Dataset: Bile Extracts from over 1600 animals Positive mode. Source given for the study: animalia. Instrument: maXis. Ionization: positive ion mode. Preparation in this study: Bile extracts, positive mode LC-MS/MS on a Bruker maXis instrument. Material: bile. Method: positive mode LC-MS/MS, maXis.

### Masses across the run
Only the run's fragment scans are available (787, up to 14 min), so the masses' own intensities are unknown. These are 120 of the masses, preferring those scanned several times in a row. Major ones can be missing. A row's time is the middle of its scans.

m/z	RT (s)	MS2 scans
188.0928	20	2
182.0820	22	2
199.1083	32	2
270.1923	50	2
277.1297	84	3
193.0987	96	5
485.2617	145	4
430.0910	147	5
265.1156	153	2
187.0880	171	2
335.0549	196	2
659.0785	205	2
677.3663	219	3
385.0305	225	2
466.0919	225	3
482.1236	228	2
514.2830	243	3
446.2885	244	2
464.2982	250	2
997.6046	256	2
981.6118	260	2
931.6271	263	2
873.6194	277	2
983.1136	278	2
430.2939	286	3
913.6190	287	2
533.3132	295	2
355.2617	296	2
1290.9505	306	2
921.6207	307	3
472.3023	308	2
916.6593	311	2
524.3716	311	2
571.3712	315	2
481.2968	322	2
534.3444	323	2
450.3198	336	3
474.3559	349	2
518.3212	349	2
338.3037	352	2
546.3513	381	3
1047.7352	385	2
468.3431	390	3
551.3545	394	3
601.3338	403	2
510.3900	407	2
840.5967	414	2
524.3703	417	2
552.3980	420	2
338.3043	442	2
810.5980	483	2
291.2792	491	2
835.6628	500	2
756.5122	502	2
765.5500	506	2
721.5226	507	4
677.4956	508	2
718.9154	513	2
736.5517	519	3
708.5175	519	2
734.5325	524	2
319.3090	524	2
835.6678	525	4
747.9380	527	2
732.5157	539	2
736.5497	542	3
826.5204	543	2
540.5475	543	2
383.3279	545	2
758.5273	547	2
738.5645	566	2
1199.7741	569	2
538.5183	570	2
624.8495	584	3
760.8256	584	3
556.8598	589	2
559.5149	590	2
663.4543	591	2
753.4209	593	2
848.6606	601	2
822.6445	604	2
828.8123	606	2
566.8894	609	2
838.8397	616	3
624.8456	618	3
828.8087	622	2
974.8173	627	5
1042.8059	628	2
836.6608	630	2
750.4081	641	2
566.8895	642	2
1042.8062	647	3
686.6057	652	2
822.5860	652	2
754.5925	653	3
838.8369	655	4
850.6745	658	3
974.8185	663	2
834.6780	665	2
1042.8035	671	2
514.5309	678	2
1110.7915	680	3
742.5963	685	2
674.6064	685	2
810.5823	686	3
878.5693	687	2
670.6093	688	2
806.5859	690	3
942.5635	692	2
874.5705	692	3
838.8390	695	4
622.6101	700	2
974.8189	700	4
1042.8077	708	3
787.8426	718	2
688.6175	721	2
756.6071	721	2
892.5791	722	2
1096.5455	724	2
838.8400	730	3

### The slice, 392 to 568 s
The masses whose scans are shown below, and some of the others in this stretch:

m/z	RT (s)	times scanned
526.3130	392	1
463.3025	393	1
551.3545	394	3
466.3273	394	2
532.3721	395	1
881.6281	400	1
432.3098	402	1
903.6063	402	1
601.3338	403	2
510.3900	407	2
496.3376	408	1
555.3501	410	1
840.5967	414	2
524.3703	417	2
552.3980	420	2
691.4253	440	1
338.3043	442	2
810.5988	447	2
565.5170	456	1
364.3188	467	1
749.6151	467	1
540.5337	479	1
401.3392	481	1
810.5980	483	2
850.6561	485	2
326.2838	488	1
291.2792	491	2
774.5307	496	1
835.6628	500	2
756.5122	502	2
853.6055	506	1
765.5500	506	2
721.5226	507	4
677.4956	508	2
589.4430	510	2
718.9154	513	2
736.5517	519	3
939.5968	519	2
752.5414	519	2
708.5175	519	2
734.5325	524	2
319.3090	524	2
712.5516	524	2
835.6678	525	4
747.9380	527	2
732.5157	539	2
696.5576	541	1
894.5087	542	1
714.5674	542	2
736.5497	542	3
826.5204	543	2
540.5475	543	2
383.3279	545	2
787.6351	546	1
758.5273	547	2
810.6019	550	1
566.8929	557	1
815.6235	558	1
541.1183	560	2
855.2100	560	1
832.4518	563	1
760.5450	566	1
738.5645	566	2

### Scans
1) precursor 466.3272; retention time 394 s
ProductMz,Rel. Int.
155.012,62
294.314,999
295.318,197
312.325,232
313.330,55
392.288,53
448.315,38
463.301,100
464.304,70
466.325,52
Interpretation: C23H49NO6P+; most likely C23H48NO6P as [M+H]+. No structure assigned. Class: Glycerophospholipids.
Possible structures for C23H48NO6P [M+H]+ (probability): 0.09 CCCCCCCCC=CCCCCCCCCNCCOP(=O)(O)OCC(O)CO (in silico); 0.91 none of these
Peak assignments: 466.325 C23H49NO6P+ (precursor); 312.325 C20H42NO+; 294.314 C20H40N+

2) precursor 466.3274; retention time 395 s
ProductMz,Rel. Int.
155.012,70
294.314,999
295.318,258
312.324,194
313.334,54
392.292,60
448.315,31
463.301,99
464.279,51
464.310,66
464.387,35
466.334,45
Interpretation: C23H49NO6P+; most likely C23H48NO6P as [M+H]+. No structure assigned. Class: Glycerophospholipids.
Possible structures for C23H48NO6P [M+H]+ (probability): 0.09 CCCCCCCCC=CCCCCCCCCNCCOP(=O)(O)OCC(O)CO (in silico); 0.91 none of these
Peak assignments: 466.334 C23H49NO6P+ (precursor); 392.292 C20H43NO4P+ (C3H6O2 lost); 312.324 C20H42NO+; 294.314 C20H40N+

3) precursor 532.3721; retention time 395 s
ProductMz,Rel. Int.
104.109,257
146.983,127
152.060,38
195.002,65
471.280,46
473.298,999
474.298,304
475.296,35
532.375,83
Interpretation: Level 3: C26H56NO6P | [M+Na]+ | LPC O-18:0 or isomer. Class: ether lysophosphatidylcholine.
Peak assignments: 532.375 C26H56NNaO6P+ (precursor); 474.298 C22H46NNaO6P+ (C4H10 lost); 473.298 C23H47NaO6P+ (C3H9N lost)

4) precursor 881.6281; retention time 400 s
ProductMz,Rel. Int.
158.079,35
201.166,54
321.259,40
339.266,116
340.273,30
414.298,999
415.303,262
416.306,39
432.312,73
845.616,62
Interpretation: [M+H]+ of C52H84N2O9; best candidate, uncertain: CC(CCC(=O)NCC(=O)OC1CCC2(C)C(C1)CC(O)C1C2CCC2(C)C(C(C)CCC(=O)NCC(=O)O)CCC12)C1CCC2C3C(O)CC4CC(O)CCC4(C)C3CCC12C. Class: Steroids and steroid derivatives.
Possible structures for C52H84N2O9 [M+H]+ (probability): 0.52 CC(CCC(=O)NCC(=O)OC1CCC2(C)C(C1)CC(O)C1C2CCC2(C)C(C(C)CCC(=O)NCC(=O)O)CCC12)C1CCC2C3C(O)CC4CC(O)CCC4(C)C3CCC12C; 0.10 CC(CCC(=O)NCC(=O)O)C1CCC2C3C(O)CC4CC(OC(=O)CNC(=O)CCC(C)C5CCC6C7CCC8CC(O)CCC8(C)C7CC(O)C56C)CCC4(C)C3CCC12C; 0.03 CC(CCC(=O)NCC(=O)OC1CCC2(C)C(CCC3C2CC(O)C2(C)C(C(C)CCC(=O)NCC(=O)O)CCC32)C1)C1CCC2C3CCC4CC(O)CCC4(C)C3CC(O)C12C; 0.35 none of these
Peak assignments: 432.312 C26H42NO4+; 414.298 C26H40NO3+; 201.166 C15H21+

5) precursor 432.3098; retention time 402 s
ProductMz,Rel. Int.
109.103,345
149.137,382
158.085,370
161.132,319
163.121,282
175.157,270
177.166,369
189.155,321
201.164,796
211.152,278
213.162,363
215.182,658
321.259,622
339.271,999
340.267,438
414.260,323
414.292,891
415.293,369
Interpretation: Ion formula C26H42NO4+; adduct and structure open.
Peak assignments: 340.267 C23H34NO+ (C3H8O3 lost); 339.271 C24H35O+ (C2H7NO3 lost); 321.259 C24H33+; 215.182 C16H23+; 213.162 C16H21+; 201.164 C15H21+; 177.166 C13H21+; 161.132 C12H17+; 109.103 C8H13+

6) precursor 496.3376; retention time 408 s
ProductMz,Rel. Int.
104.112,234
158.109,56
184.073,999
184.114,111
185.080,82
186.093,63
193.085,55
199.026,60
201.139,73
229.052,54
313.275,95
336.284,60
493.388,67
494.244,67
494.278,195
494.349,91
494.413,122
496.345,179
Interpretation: Ion formula C24H51NO7P+; adduct and structure open. Class: Glycerophospholipids.
Peak assignments: 496.345 C24H51NO7P+ (precursor); 313.275 C19H37O3+; 193.085 C11H13O3+; 186.093 C12H12NO+; 184.114 C13H14N+; 184.073 C5H15NO4P+

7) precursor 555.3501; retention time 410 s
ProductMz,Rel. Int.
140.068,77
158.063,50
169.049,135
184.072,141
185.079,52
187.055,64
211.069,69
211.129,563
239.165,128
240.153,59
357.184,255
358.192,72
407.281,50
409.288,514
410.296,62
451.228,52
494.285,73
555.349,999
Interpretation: Tentatively CCCCCCCCCC(CC(=O)O)OC(=O)CC(CCCCCCC)OC1OC(C)C(O)C(O)C1O or a related isomer (C28H52O9, [M+Na]+). Class: Fatty Acyls.
Possible structures for C28H52O9 [M+Na]+ (probability): 0.35 CCCCCCCCCC(CC(=O)O)OC(=O)CC(CCCCCCC)OC1OC(C)C(O)C(O)C1O; 0.05 CCCCCCCCCC(CC(=O)OC(CCCCCCC)CC(=O)O)OC1OC(C)C(O)C(O)C1O; 0.60 none of these
Peak assignments: 555.349 C28H52NaO9+ (precursor); 409.288 C22H42NaO5+; 407.281 C22H40NaO5+; 239.165 C14H23O3+; 211.129 C10H20NaO3+

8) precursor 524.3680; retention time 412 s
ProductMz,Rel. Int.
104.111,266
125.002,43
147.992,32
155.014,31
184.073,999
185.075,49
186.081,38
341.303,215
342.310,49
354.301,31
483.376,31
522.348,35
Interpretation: C26H54NO7P, [M+H]+: LPC 18:0 or an isomer (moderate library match). (lysophosphatidylcholine).
Peak assignments: 341.303 C21H41O3+; 184.073 C5H15NO4P+

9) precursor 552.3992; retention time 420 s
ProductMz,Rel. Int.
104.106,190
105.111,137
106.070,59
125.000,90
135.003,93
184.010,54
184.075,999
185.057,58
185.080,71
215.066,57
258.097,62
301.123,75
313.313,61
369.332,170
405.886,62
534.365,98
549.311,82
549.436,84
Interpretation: Level 3: LPC 20:0 | C28H58NO7P | [M+H]+.
Peak assignments: 313.313 C20H41O2+; 215.066 C6H16O6P+; 185.057 C5H14O5P+; 125.000 C2H6O4P+; 104.106 C5H14NO+

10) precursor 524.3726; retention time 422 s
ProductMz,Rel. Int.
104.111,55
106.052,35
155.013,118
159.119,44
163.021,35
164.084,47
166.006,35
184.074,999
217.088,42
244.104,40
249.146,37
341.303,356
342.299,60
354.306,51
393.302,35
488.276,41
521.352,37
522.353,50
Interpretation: Ion formula C26H55NO7P+; adduct and structure open. Class: Glycerophospholipids.
Peak assignments: 342.299 C20H40NO3+; 341.303 C21H41O3+; 217.088 C13H13O3+

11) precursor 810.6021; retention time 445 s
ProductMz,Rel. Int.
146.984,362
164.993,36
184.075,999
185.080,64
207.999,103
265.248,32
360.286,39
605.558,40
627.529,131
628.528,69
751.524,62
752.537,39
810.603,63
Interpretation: Ion formula C44H86NNaO8P+; adduct and structure open. Class: Glycerophospholipids.
Peak assignments: 810.603 C44H86NNaO8P+ (precursor); 751.524 C41H77NaO8P+ (C3H9N lost); 628.528 C38H71NNaO4+

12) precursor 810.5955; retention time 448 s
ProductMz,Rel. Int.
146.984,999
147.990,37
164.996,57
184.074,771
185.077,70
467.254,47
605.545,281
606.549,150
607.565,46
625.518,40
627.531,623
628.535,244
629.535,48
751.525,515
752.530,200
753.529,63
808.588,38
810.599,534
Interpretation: Ion formula C44H86NNaO8P+; adduct and structure open. Class: Glycerophospholipids.
Peak assignments: 810.599 C44H86NNaO8P+ (precursor); 751.525 C41H77NaO8P+ (C3H9N lost); 467.254 C23H41NaO6P+; 146.984 C4H4O4P+

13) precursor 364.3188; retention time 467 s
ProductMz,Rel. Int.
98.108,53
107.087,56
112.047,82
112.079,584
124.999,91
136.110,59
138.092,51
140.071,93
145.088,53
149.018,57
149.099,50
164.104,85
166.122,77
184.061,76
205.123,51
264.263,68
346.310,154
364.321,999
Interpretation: Best ion formula, uncertain: C23H42NO2+.

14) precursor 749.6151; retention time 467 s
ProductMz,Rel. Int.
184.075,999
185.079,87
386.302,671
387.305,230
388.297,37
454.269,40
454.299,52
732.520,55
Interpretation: Best ion formula, uncertain: C41H86N2O7P+.

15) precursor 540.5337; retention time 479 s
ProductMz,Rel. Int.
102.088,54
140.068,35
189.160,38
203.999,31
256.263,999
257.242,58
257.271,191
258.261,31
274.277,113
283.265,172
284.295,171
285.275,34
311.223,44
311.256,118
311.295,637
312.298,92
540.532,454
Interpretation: Ion formula C34H70NO3+; adduct and structure open.
Peak assignments: 540.532 C34H70NO3+ (precursor); 311.295 C20H39O2+; 284.295 C18H38NO+; 283.265 C18H35O2+; 274.277 C16H36NO2+; 256.263 C16H34NO+

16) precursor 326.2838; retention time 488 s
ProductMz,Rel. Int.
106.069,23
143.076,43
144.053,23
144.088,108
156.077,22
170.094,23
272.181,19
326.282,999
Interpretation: Best ion formula, uncertain: C23H36N+. A better scan would help confirm this.

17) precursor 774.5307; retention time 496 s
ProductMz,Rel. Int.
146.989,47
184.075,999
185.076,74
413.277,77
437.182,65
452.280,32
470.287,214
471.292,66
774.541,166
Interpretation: A weak lead: PS 35:2, C41H76NO10P, [M+H]+. A better scan would help confirm this.
Peak assignments: 470.287 C21H45NO8P+

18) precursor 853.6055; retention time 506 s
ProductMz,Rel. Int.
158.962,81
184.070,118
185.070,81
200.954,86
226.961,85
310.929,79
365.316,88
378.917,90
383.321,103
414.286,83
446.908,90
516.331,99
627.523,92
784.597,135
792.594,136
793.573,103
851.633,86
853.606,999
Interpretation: Best ion formula, uncertain: C47H86N2O9P+.
Peak assignments: 853.606 C47H86N2O9P+ (precursor); 793.573 C46H82O8P+ (CH4N2O lost); 414.286 C22H40NO6+; 226.961 C4H4O9P+

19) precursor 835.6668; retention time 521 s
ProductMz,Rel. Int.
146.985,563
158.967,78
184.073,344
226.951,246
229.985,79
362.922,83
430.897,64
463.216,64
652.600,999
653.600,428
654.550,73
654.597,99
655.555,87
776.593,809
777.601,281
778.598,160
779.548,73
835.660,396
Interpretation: [M+Na]+ of SM 42:2;O2, C47H93N2O6P.
Peak assignments: 835.660 C47H93N2NaO6P+ (precursor); 776.593 C44H84NNaO6P+ (C3H9N lost); 146.985 C4H4O4P+

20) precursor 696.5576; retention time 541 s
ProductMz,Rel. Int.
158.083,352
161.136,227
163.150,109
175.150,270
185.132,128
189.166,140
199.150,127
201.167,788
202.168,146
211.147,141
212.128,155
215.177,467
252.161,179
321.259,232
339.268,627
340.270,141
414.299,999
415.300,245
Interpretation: Best ion formula, uncertain: C44H74NO5+.
Peak assignments: 414.299 C26H40NO3+; 339.268 C24H35O+; 321.259 C24H33+; 252.161 C14H22NO3+; 215.177 C16H23+; 212.128 C11H18NO3+; 211.147 C16H19+; 199.150 C15H19+; 189.166 C14H21+; 185.132 C14H17+; 175.150 C13H19+; 163.150 C12H19+; 158.083 C7H12NO3+

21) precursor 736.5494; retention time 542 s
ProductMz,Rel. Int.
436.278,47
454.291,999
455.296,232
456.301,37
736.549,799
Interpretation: C44H75NNaO6+; most likely C44H75NO6 as [M+Na]+. No structure assigned. Class: Steroids and steroid derivatives.
Possible structures for C44H75NO6 [M+Na]+ (probability): 0.08 CCCCCCCCC=CCCCCCCCC(=O)OC1CCC2(C)C(CCC3C2CC(O)C2(C)C(C(C)CCC(=O)NCC(=O)O)CCC32)C1 (in silico); 0.05 CCCCCCCCC=CCCCCCCCC(=O)OC1CC2C(CCC3CC(O)CCC32C)C2CCC(C(C)CCC(=O)NCC(=O)O)C12C (in silico); 0.03 CCCCCCCCC=CCCCCCCCC(=O)OC1CC2CC(O)CCC2(C)C2CCC3(C)C(C(C)CCC(=O)NCC(=O)O)CCC3C12 (in silico); 0.84 none of these

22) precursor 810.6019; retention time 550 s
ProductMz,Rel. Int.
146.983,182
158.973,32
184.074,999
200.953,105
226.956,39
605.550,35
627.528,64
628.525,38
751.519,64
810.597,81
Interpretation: [M+H]+ of PC 38:4, C46H84NO8P.
Peak assignments: 810.597 C46H85NO8P+ (precursor); 146.983 C4H4O4P+

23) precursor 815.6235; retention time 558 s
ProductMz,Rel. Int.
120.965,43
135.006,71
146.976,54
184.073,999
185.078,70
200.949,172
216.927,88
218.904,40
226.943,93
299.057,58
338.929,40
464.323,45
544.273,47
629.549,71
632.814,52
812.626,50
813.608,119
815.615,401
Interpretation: Best ion formula, uncertain: C45H88N2O8P+.
Peak assignments: 184.073 C5H15NO4P+

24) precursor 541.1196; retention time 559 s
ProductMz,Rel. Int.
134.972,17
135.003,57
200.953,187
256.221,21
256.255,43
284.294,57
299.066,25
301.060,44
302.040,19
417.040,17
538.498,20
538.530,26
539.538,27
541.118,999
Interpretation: Reads as siloxane background ion. A better scan would help confirm this.

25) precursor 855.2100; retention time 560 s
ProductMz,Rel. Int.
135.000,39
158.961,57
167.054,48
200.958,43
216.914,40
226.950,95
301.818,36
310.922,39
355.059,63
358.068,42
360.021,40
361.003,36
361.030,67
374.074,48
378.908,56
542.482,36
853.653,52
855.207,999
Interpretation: Best ion formula, uncertain: C42H40NaO18+. A better scan would help confirm this.

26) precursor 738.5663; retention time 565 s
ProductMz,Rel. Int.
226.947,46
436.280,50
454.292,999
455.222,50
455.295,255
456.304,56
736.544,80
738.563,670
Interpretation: Tentatively CCCCCCCCCCCCCCCCCC(=O)OC1CCC2(C)C(CCC3C2CC(O)C2(C)C(C(C)CCC(=O)NCC(=O)O)CCC32)C1 or a related isomer (C44H77NO6, [M+Na]+). Class: Steroids and steroid derivatives.
Possible structures for C44H77NO6 [M+Na]+ (probability): 0.35 CCCCCCCCCCCCCCCCCC(=O)OC1CCC2(C)C(CCC3C2CC(O)C2(C)C(C(C)CCC(=O)NCC(=O)O)CCC32)C1; 0.06 CCCCCCCCCCCCCCCCCC(=O)OC1CCC2(C)C(C1)CC(O)C1C2CCC2(C)C(C(C)CCC(=O)NCC(=O)O)CCC12 (in silico); 0.59 none of these
Peak assignments: 738.563 C44H77NNaO6+ (precursor); 456.304 C26H43NNaO4+; 454.292 C26H41NNaO4+; 436.280 C26H39NNaO3+

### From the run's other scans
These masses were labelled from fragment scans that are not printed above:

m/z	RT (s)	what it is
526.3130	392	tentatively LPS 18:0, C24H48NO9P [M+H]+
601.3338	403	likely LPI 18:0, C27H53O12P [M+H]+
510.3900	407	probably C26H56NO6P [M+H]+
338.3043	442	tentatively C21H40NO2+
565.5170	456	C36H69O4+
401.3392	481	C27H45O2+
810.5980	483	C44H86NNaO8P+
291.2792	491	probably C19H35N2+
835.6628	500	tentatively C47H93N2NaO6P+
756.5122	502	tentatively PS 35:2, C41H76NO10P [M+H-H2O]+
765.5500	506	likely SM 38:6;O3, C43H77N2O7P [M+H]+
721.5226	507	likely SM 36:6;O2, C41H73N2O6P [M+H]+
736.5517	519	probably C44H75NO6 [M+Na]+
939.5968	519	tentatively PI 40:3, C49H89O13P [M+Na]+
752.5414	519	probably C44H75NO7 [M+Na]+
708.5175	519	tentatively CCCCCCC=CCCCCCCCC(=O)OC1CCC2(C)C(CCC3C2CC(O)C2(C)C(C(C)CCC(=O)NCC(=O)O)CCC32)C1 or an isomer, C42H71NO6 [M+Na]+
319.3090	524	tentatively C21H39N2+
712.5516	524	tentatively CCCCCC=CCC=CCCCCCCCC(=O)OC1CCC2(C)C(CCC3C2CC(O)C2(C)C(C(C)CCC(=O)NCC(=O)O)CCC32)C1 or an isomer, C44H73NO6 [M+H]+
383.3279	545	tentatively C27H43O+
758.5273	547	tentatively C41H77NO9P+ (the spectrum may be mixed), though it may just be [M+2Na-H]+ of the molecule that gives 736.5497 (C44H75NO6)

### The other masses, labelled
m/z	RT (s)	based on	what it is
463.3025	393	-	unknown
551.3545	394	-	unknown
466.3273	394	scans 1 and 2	probably C23H48NO6P [M+H]+
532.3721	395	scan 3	tentatively LPC O-18:0 or an isomer, C26H56NO6P [M+Na]+
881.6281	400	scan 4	tentatively CC(CCC(=O)NCC(=O)OC1CCC2(C)C(C1)CC(O)C1C2CCC2(C)C(C(C)CCC(=O)NCC(=O)O)CCC12)C1CCC2C3C(O)CC4CC(O)CCC4(C)C3CCC12C, C52H84N2O9 [M+H]+
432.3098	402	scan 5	C26H42NO4+
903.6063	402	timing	probably [M+Na]+ of the molecule that gives 881.6281 (C52H84N2O9)
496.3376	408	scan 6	C24H51NO7P+
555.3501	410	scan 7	tentatively CCCCCCCCCC(CC(=O)O)OC(=O)CC(CCCCCCC)OC1OC(C)C(O)C(O)C1O or an isomer, C28H52O9 [M+Na]+
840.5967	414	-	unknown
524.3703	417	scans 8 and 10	tentatively LPC 18:0 or an isomer, C26H54NO7P [M+H]+
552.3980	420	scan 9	LPC 20:0, C28H58NO7P [M+H]+
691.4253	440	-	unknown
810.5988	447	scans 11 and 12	C44H86NNaO8P+
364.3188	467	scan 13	tentatively C23H42NO2+
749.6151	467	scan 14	tentatively C41H86N2O7P+
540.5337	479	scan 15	C34H70NO3+
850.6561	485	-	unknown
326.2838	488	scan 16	tentatively C23H36N+
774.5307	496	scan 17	tentatively PS 35:2, C41H76NO10P [M+H]+
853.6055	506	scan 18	tentatively C47H86N2O9P+
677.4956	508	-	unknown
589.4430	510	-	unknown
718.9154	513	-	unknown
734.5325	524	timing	probably [M+Na]+ of the molecule that gives 712.5516 (C44H73NO6)
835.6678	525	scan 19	SM 42:2;O2, C47H93N2O6P [M+Na]+
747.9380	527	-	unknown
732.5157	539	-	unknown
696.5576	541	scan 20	tentatively C44H74NO5+
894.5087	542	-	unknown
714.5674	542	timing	probably [M+H]+ of the molecule that gives 736.5497 (C44H75NO6)
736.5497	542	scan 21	probably C44H75NO6 [M+Na]+
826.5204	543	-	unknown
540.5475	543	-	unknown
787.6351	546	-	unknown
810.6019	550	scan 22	PC 38:4, C46H84NO8P [M+H]+
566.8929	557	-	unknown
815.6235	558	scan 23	tentatively C45H88N2O8P+
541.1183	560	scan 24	probably a siloxane background ion
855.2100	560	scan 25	tentatively C42H40NaO18+
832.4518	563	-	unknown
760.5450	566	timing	probably [M+2Na-H]+ of the molecule that gives 738.5645 (C44H77NO6)
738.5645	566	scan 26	tentatively CCCCCCCCCCCCCCCCCC(=O)OC1CCC2(C)C(CCC3C2CC(O)C2(C)C(C(C)CCC(=O)NCC(=O)O)CCC32)C1 or an isomer, C44H77NO6 [M+Na]+

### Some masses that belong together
- At 400 s, 2 masses probably come from one molecule, tentatively CC(CCC(=O)NCC(=O)OC1CCC2(C)C(C1)CC(O)C1C2CCC2(C)C(C(C)CCC(=O)NCC(=O)O)CCC12)C1CCC2C3C(O)CC4CC(O)CCC4(C)C3CCC12C (C52H84N2O9): 881.6281 [M+H]+ and 903.6063 [M+Na]+.
- At 524 s, 2 masses probably come from one molecule, tentatively CCCCCC=CCC=CCCCCCCCC(=O)OC1CCC2(C)C(CCC3C2CC(O)C2(C)C(C(C)CCC(=O)NCC(=O)O)CCC32)C1 or an isomer (C44H73NO6): 712.5516 [M+H]+ and 734.5325 [M+Na]+.
- At 542 s, 2 masses probably come from one molecule, C44H75NO6: 736.5497 [M+Na]+ and 714.5674 [M+H]+.
- At 566 s, 2 masses probably come from one molecule, tentatively CCCCCCCCCCCCCCCCCC(=O)OC1CCC2(C)C(CCC3C2CC(O)C2(C)C(C(C)CCC(=O)NCC(=O)O)CCC32)C1 or an isomer (C44H77NO6): 738.5645 [M+Na]+ and 760.5450 [M+2Na-H]+.